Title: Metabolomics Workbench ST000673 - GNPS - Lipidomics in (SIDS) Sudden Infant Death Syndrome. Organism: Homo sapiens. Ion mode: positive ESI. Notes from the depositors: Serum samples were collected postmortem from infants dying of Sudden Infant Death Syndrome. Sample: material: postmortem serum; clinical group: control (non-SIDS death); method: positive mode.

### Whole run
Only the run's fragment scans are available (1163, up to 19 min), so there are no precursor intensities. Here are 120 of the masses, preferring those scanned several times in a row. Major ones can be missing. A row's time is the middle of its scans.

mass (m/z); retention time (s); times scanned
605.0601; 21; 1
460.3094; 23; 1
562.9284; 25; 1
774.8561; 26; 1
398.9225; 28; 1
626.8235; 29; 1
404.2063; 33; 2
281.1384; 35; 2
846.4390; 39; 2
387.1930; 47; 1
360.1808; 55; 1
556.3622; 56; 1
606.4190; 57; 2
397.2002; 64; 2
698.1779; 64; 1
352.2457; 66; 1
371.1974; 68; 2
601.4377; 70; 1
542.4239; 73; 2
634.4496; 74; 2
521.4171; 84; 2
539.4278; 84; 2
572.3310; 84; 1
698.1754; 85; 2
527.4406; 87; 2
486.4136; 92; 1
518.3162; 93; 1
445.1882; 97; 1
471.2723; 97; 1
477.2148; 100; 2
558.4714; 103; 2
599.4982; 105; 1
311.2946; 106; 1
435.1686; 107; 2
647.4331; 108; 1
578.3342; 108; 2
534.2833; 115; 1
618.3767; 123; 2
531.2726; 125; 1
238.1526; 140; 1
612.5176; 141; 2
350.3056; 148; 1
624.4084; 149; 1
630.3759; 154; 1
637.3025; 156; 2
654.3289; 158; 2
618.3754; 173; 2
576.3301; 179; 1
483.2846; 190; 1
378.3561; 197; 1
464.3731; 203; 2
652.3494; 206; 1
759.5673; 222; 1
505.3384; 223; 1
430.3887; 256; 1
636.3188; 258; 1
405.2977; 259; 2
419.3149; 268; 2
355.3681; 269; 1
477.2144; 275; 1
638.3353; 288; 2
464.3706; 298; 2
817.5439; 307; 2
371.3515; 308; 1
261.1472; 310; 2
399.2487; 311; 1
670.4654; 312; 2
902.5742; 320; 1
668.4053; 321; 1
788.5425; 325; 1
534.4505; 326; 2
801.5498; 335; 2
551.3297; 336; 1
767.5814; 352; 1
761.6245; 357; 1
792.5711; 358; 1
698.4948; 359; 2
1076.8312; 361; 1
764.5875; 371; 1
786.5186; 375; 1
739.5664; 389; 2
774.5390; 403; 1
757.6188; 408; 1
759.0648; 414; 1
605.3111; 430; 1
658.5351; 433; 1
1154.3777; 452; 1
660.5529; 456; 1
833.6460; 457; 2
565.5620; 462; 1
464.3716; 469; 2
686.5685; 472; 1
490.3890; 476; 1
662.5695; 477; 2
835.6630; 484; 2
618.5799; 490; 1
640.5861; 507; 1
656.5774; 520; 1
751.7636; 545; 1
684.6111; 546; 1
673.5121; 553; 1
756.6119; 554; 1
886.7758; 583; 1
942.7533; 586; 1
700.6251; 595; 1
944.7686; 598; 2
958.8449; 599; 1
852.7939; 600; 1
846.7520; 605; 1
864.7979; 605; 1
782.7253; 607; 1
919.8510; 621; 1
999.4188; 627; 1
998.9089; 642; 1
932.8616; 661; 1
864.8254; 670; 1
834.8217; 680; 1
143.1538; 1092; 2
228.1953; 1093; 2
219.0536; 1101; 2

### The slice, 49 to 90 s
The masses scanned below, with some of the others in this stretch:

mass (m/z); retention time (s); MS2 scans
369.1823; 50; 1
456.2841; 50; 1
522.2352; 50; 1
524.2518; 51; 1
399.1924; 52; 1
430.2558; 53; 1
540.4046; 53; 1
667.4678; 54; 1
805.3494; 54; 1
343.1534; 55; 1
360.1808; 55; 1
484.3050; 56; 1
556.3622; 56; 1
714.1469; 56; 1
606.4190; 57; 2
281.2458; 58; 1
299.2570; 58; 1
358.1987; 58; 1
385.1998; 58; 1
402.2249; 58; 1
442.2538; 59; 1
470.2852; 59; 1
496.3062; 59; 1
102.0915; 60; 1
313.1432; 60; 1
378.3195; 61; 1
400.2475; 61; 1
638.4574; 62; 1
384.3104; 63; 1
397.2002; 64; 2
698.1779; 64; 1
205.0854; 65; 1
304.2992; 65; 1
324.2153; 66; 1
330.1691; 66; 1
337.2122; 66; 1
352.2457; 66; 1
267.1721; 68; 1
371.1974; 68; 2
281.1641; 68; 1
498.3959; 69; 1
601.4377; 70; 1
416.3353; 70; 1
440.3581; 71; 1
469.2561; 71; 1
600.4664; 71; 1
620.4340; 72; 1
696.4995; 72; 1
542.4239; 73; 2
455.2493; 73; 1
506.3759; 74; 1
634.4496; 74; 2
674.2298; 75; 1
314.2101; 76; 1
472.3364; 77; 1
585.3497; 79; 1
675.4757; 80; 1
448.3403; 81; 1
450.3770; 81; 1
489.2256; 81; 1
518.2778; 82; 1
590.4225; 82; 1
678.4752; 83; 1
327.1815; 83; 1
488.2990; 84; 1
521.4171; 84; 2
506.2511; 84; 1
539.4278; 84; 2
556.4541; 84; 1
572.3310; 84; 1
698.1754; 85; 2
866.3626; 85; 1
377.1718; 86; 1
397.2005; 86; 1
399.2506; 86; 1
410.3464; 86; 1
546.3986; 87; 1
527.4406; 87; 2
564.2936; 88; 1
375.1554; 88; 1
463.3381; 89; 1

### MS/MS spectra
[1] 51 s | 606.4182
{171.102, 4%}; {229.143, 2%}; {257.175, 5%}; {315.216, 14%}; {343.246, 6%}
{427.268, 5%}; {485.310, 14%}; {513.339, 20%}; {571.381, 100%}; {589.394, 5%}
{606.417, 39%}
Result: Likely formula C31H56O10 ([M+NH4]+, ion C31H60NO10+). Estimated probability 0.74.
Annotated peaks:
  257.175: C14H25O4+
  315.216: C17H31O5+
  343.246: C19H35O5+
  513.339: C28H49O8+
  571.381: C31H55O9+
  589.394: C31H57O10+
  606.417: C31H60NO10+ (precursor)

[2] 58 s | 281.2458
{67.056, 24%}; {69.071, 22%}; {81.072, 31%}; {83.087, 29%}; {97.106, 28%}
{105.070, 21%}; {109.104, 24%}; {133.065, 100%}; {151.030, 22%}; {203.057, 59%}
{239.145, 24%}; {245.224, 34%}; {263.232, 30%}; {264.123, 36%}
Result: Not annotated.

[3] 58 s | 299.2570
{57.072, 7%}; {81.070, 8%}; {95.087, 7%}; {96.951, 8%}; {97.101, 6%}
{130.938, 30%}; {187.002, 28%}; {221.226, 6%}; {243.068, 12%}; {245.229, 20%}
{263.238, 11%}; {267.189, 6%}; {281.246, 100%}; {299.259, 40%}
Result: Likely formula C18H34O3 ([M+H]+, ion C18H35O3+). This scan alone may not settle the call. Estimated probability 0.74.
Chance of each structure for C18H34O3 [M+H]+:
  10-Oxooctadecanoic acid, CCCCCCCCC(=O)CCCCCCCCC(=O)O, p=10%
  12-Oxooctadecanoic acid, CCCCCCC(=O)CCCCCCCCCCC(=O)O, p=6%
  4-Oxooctadecanoic acid, CCCCCCCCCCCCCCC(=O)CCC(=O)O, p=3%
  not listed, p=81%
Annotated peaks:
  81.070: C6H9+
  97.101: C7H13+
  221.226: C16H29+
  263.238: C18H31O+
  281.246: C18H33O2+
  299.259: C18H35O3+ (precursor)

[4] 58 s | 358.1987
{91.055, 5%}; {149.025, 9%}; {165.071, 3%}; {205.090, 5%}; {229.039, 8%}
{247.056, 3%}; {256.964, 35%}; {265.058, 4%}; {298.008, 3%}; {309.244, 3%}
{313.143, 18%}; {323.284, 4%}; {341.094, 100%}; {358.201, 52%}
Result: Neutral losses: C2H7N to 313.143. Small ions: 91.055 C7H7+.

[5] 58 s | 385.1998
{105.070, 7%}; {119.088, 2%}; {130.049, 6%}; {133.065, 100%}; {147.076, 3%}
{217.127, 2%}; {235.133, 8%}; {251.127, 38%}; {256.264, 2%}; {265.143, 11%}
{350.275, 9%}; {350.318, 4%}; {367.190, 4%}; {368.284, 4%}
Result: Likely formula C23H28O5 ([M+H]+, ion C23H29O5+). Estimated probability 0.84.
Annotated peaks:
  105.070: C8H9+
  133.065: C9H9O+
  235.133: C14H19O3+
  251.127: C14H19O4+
  265.143: C15H21O4+

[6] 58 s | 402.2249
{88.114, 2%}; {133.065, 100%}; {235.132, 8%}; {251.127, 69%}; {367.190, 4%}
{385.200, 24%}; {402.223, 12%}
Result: Appears at about the same time as scan 5, and together they fit one molecule, C23H28O5, as [M+H]+ there and [M+NH4]+ here. The ion is then C23H32NO5+.
Annotated peaks:
  133.065: C9H9O+
  235.132: C14H19O3+
  251.127: C14H19O4+
  367.190: C23H27O4+
  385.200: C23H29O5+

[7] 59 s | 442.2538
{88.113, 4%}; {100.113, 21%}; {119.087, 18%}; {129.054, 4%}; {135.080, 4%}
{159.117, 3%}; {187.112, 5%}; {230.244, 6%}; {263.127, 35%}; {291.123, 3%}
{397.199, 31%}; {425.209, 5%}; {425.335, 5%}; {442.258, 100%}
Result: Candidate ion formulas, none certain: C19H41NO8P+, score 0.23. Neutral losses: C2H7N to 397.199. Small ions: 159.117 C12H15+, 100.113 C6H14N+, 88.113 C5H14N+.

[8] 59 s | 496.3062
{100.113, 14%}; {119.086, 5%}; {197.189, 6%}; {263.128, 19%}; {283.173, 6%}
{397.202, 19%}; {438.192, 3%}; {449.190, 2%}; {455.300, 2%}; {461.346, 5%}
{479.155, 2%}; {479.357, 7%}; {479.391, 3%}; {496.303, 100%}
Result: Candidate ion formulas, none certain: C27H46NO5S+, score 0.22; C30H42NO5+, score 0.19. Small ions: 119.086 C9H11+, 100.113 C6H14N+.

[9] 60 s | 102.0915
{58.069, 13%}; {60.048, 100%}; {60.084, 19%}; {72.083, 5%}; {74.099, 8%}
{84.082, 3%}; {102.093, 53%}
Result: Best ion formula, uncertain: C5H12NO+.

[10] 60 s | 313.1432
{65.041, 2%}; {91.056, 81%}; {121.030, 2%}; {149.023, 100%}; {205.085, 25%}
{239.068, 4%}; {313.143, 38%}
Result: [M+H]+ of C19H20O4; probably Benzyl butyl phthalate, CCCCOC(=O)c1ccccc1C(=O)OCc1ccccc1 or a near isomer. Estimated probability 0.81. Likely class: Benzene and substituted derivatives.
Chance of each structure for C19H20O4 [M+H]+:
  Benzyl butyl phthalate, CCCCOC(=O)c1ccccc1C(=O)OCc1ccccc1, p=45%
  not listed, p=55%
Annotated peaks:
  149.023: C8H5O3+
  205.085: C12H13O3+
  313.143: C19H21O4+ (precursor)

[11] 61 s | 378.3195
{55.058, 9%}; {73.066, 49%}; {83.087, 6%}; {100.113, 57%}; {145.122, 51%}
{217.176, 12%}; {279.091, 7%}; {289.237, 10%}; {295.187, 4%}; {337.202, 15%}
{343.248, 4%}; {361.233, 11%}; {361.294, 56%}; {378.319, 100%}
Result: Best ion formula, uncertain: C20H44NO5+. Estimated probability 0.79.
Annotated peaks:
  145.122: C8H17O2+
  289.237: C16H33O4+
  361.294: C20H41O5+
  378.319: C20H44NO5+ (precursor)

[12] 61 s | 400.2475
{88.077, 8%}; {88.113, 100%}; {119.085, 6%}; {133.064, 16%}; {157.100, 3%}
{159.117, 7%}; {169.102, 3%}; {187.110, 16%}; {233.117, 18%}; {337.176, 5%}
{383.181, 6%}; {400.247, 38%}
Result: Candidate ion formulas, none certain: C24H34NO4+, score 0.83. The first would be C24H33NO4 as [M+H]+. If C24H34NO4+: fragment formulas: 233.117 C14H17O3+, 187.110 C13H15O+, 159.117 C12H15+, 133.064 C9H9O+, 119.085 C9H11+, 88.113 C5H14N+, 88.077 C4H10NO+.

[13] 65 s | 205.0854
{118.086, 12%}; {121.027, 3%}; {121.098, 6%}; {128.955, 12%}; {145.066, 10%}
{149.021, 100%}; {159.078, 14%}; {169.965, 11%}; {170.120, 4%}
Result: The ion is C12H13O3+. This scan alone may not settle the call. Much of the strong signal is not assigned to this ion.

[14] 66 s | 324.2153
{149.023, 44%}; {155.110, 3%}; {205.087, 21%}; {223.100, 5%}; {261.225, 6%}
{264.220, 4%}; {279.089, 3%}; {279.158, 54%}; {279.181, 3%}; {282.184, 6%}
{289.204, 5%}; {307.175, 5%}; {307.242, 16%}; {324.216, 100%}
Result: Best ion formula, uncertain: C18H30NO4+. This scan alone may not settle the call. Estimated probability 0.72.
Annotated peaks:
  149.023: C8H5O3+
  279.158: C16H23O4+
  324.216: C18H30NO4+ (precursor)

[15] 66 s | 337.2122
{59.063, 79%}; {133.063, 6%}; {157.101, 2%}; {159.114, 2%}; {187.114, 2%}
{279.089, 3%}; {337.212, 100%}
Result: Best ion formula, uncertain: C18H34KO3+. Another ion of the same compound would help confirm this.

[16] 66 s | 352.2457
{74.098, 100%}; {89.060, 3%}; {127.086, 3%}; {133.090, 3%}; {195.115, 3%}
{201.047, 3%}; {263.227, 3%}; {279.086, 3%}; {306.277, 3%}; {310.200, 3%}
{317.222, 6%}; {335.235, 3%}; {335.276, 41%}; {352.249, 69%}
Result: The ion is C20H34NO4+. This scan alone may not settle the call. Much of the strong signal is not assigned to this ion.

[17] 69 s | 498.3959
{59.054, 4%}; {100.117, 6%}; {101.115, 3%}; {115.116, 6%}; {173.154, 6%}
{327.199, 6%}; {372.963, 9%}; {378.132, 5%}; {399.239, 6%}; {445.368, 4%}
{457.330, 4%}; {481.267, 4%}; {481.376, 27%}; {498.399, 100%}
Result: Small ions: 173.154 C10H21O2+.

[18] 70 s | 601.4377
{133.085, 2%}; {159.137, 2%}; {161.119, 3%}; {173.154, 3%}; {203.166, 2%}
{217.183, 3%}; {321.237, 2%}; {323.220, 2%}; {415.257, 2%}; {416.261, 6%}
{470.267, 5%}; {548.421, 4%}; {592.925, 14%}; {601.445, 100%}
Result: Not annotated.

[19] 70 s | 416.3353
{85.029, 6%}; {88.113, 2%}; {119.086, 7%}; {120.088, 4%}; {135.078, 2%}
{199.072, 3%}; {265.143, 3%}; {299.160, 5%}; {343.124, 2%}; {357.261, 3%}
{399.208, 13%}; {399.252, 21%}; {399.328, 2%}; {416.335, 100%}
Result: The ion is C23H46NO5+.

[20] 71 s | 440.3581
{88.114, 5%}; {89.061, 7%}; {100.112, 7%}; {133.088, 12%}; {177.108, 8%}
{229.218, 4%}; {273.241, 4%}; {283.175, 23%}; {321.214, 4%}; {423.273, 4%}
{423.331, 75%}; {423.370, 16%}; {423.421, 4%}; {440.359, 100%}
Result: [M+NH4]+ of C22H46O7; a weak lead is CCCCCCCCCCOCCOCCOCCOCCOCCOCCO or something close to it. Estimated probability 0.51. Likely class: Organooxygen compounds.
Annotated peaks:
  89.061: C4H9O2+
  229.218: C14H29O2+
  283.175: C12H27O7+
  423.331: C22H47O7+
  440.359: C22H50NO7+ (precursor)

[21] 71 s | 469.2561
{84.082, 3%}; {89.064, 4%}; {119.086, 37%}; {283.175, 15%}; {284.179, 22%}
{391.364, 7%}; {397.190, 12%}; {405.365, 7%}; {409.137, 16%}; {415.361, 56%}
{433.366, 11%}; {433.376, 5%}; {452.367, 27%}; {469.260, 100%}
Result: Small ions: 119.086 C9H11+, 84.082 C5H10N+.

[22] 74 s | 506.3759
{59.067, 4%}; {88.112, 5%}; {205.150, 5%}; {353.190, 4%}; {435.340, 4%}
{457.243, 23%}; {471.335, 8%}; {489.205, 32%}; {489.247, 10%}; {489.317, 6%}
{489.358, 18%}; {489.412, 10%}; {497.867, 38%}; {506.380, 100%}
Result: Small ions: 88.112 C5H14N+.

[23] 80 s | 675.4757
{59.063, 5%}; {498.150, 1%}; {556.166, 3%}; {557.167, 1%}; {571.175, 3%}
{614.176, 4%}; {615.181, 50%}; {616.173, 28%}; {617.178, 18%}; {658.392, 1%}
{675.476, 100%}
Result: Best ion formula, uncertain: C35H67N2O10+. Another ion of the same compound would help confirm this.

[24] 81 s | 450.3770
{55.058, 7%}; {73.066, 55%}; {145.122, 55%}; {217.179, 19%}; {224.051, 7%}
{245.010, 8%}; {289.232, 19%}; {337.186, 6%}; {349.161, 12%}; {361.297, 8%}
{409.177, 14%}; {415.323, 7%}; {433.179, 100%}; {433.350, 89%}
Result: Neutral losses: NH3 to 433.350. Small ions: 73.066 C4H9O+.

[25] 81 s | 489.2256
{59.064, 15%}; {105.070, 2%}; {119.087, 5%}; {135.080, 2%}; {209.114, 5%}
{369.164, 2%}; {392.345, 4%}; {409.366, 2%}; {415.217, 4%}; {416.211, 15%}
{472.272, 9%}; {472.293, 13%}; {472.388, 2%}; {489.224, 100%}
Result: Small ions: 119.087 C9H11+, 105.070 C8H9+.

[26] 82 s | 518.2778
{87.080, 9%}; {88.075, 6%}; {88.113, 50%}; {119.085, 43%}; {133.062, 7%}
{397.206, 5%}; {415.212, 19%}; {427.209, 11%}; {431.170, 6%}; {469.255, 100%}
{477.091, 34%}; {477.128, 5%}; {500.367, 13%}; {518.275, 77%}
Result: Small ions: 119.085 C9H11+, 88.113 C5H14N+, 88.075 C4H10NO+.

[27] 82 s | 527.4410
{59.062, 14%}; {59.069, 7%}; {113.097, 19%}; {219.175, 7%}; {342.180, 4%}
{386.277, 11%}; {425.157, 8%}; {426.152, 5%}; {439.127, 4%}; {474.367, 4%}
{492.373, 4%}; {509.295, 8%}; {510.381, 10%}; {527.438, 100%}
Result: Small ions: 113.097 C7H13O+.

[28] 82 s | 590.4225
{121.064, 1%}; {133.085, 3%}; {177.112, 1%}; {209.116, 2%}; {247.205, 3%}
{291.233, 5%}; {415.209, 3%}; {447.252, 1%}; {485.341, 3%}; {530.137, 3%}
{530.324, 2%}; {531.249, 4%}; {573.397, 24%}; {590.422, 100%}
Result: [M+NH4]+ of C31H56O9; a weak lead is CCCCCCCCCc1ccc(OCCOCCOCCOCCOCCOCCOCCOCCO)cc1 or something close to it. Estimated probability 0.52.
Chance of each structure for C31H56O9 [M+NH4]+:
  CCCCCCCCCc1ccc(OCCOCCOCCOCCOCCOCCOCCOCCO)cc1, p=43%
  CCCCCCC(C)(C)c1ccc(OCCOCCOCCOCCOCCOCCOCCOCCO)cc1, p=11%
  CCCCC(CCCC)c1ccc(OCCOCCOCCOCCOCCOCCOCCOCCO)cc1, p=4%
  CCC(C)CCC(CC)c1ccc(OCCOCCOCCOCCOCCOCCOCCOCCO)cc1, p=4%
  not listed, p=38%
Annotated peaks:
  121.064: C8H9O+
  209.116: C12H17O3+
  247.205: C17H27O+
  291.233: C19H31O2+
  573.397: C31H57O9+
  590.422: C31H60NO9+ (precursor)

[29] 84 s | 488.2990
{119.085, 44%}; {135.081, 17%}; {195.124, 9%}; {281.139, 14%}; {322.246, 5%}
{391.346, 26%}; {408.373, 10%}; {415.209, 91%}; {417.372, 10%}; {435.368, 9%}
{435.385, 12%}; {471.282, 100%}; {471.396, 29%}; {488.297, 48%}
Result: Best ion formula, uncertain: C28H42NO6+. This scan alone may not settle the call.

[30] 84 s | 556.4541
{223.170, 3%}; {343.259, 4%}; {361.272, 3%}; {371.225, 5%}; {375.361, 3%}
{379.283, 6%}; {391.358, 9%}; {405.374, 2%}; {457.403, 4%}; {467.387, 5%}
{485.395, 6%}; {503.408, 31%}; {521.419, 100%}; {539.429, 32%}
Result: Best ion formula, uncertain: C32H62NO6+. Another ion of the same compound would help confirm this. Estimated probability 0.57.
Annotated peaks:
  391.358: C26H47O2+
  467.387: C32H51O2+
  485.395: C32H53O3+
  503.408: C32H55O4+
  521.419: C32H57O5+
  539.429: C32H59O6+

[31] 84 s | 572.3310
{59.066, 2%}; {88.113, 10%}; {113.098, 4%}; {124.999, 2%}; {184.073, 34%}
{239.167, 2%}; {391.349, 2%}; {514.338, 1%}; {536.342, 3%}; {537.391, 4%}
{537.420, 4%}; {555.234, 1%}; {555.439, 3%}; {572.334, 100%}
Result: Candidate ion formulas, none certain: C31H46N3O7+, score 0.12. Small ions: 88.113 C5H14N+.

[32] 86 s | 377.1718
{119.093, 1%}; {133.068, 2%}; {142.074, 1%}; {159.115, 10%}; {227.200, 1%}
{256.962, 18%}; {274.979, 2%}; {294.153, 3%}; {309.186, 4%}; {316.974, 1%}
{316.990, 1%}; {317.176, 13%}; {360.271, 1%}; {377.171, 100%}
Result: Likely formula C22H26O4 ([M+Na]+, ion C22H26NaO4+). Another ion of the same compound would help confirm this. Estimated probability 0.73.
Annotated peaks:
  309.186: C21H25O2+
  317.176: C19H25O4+
  377.171: C22H26NaO4+ (precursor)

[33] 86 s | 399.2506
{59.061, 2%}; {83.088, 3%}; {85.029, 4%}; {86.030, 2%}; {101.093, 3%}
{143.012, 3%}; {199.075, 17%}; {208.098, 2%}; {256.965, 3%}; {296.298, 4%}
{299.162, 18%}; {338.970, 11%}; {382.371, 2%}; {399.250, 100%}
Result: Likely Tri(butoxyethyl)phosphate, CCCCOCCOP(=O)(OCCOCCCC)OCCOCCCC (C18H39O7P, [M+H]+).

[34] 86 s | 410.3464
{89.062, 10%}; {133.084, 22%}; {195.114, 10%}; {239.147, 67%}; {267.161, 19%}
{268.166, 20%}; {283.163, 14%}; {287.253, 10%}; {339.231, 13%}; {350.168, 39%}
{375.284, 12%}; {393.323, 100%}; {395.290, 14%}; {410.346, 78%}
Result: Likely formula C21H44O6 ([M+NH4]+, ion C21H48NO6+). This scan alone may not settle the call. Estimated probability 0.89.
Chance of each structure for C21H44O6 [M+NH4]+:
  2-[2-[2-[2-(2-undecoxyethoxy)ethoxy]ethoxy]ethoxy]ethanol, CCCCCCCCCCCOCCOCCOCCOCCOCCO, p=25%
  CCCCCCCC(C)CCOCCOCCOCCOCCOCCO, p=4%
  CCCCCCCCCC(C)OCCOCCOCCOCCOCCO, p=4%
  CCCCCCCCC(C)COCCOCCOCCOCCOCCO, p=3%
  not listed, p=64%
Annotated peaks:
  239.147: C10H23O6+
  393.323: C21H45O6+
  410.346: C21H48NO6+ (precursor)

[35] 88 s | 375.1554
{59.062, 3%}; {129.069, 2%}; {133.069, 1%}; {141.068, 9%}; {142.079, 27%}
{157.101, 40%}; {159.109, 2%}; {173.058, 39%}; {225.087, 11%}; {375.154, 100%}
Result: Likely formula C22H24O4 ([M+Na]+, ion C22H24NaO4+). Estimated probability 0.78.
Annotated peaks:
  129.069: C10H9+
  157.101: C12H13+
  173.058: C9H10NaO2+
  225.087: C13H14NaO2+
  375.154: C22H24NaO4+ (precursor)

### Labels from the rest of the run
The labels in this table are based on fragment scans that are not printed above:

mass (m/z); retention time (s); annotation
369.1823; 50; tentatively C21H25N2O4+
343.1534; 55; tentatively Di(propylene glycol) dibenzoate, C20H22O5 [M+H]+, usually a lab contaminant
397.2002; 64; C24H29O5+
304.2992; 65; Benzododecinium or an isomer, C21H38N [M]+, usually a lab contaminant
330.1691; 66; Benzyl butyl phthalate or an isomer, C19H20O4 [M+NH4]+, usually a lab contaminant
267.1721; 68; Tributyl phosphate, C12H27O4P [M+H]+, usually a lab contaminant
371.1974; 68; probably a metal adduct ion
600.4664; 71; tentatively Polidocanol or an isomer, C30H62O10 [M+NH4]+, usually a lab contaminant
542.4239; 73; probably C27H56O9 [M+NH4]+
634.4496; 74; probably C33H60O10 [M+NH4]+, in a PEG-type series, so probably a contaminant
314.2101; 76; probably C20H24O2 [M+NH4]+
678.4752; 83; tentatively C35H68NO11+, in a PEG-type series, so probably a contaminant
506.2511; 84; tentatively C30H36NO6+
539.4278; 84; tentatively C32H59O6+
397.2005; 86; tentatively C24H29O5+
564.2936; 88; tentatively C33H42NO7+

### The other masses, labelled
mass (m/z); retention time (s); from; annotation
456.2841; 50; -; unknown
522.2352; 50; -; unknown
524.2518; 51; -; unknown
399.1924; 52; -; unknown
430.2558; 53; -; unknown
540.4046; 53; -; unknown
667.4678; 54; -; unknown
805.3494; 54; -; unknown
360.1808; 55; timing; probably [M+NH4]+ of the molecule that gives 343.1534 (tentatively Di(propylene glycol) dibenzoate), usually a lab contaminant
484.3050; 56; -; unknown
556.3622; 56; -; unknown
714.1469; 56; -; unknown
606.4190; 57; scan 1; probably C31H56O10 [M+NH4]+
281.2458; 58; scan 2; unknown
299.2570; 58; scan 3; probably C18H34O3 [M+H]+
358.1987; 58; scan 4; unknown
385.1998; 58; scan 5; probably C23H28O5 [M+H]+
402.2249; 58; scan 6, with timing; probably [M+NH4]+ of the molecule that gives 385.1998 (C23H28O5)
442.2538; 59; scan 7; unknown
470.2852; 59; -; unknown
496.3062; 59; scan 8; unknown
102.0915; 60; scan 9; tentatively C5H12NO+
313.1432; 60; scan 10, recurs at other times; likely Benzyl butyl phthalate or an isomer, C19H20O4 [M+H]+, usually a lab contaminant (perhaps background, or a peak's tail)
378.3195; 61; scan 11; tentatively C20H44NO5+
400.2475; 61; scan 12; unknown
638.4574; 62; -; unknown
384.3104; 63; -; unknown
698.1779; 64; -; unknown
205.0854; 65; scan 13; probably C12H13O3+ (the spectrum may be mixed)
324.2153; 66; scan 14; tentatively C18H30NO4+
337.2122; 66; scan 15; tentatively C18H34KO3+
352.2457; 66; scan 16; probably C20H34NO4+ (the spectrum may be mixed)
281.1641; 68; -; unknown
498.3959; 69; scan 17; unknown
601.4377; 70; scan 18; unknown
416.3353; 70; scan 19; probably C23H46NO5+
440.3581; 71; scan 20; tentatively CCCCCCCCCCOCCOCCOCCOCCOCCOCCO or an isomer, C22H46O7 [M+NH4]+, usually a lab contaminant
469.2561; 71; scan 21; unknown
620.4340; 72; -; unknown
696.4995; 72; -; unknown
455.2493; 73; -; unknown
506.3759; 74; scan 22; unknown
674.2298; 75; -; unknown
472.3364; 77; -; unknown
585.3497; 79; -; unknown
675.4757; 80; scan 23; tentatively C35H67N2O10+
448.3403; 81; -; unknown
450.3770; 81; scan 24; unknown
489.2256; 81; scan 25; unknown
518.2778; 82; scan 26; unknown
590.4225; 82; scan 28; tentatively CCCCCCCCCc1ccc(OCCOCCOCCOCCOCCOCCOCCOCCO)cc1 or an isomer, C31H56O9 [M+NH4]+, usually a lab contaminant
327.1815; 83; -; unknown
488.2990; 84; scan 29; tentatively C28H42NO6+
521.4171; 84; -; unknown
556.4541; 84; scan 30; tentatively C32H62NO6+
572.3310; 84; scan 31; unknown
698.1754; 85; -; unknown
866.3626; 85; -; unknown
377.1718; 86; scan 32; probably C22H26O4 [M+Na]+
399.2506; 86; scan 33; likely Tri(butoxyethyl)phosphate, C18H39O7P [M+H]+, usually a lab contaminant
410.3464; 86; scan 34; probably C21H44O6 [M+NH4]+
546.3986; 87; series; probably an ethoxylated polymer, in a series 44.026 Da apart in neutral mass
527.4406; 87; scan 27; unknown
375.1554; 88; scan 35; probably C22H24O4 [M+Na]+
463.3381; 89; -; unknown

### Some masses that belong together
- At 55 s, 2 masses probably come from one molecule, tentatively Di(propylene glycol) dibenzoate (C20H22O5), usually a lab contaminant: 343.1534 [M+H]+ and 360.1808 [M+NH4]+.
- At 58 s, 2 masses probably come from one molecule, C23H28O5: 385.1998 [M+H]+ and 402.2249 [M+NH4]+.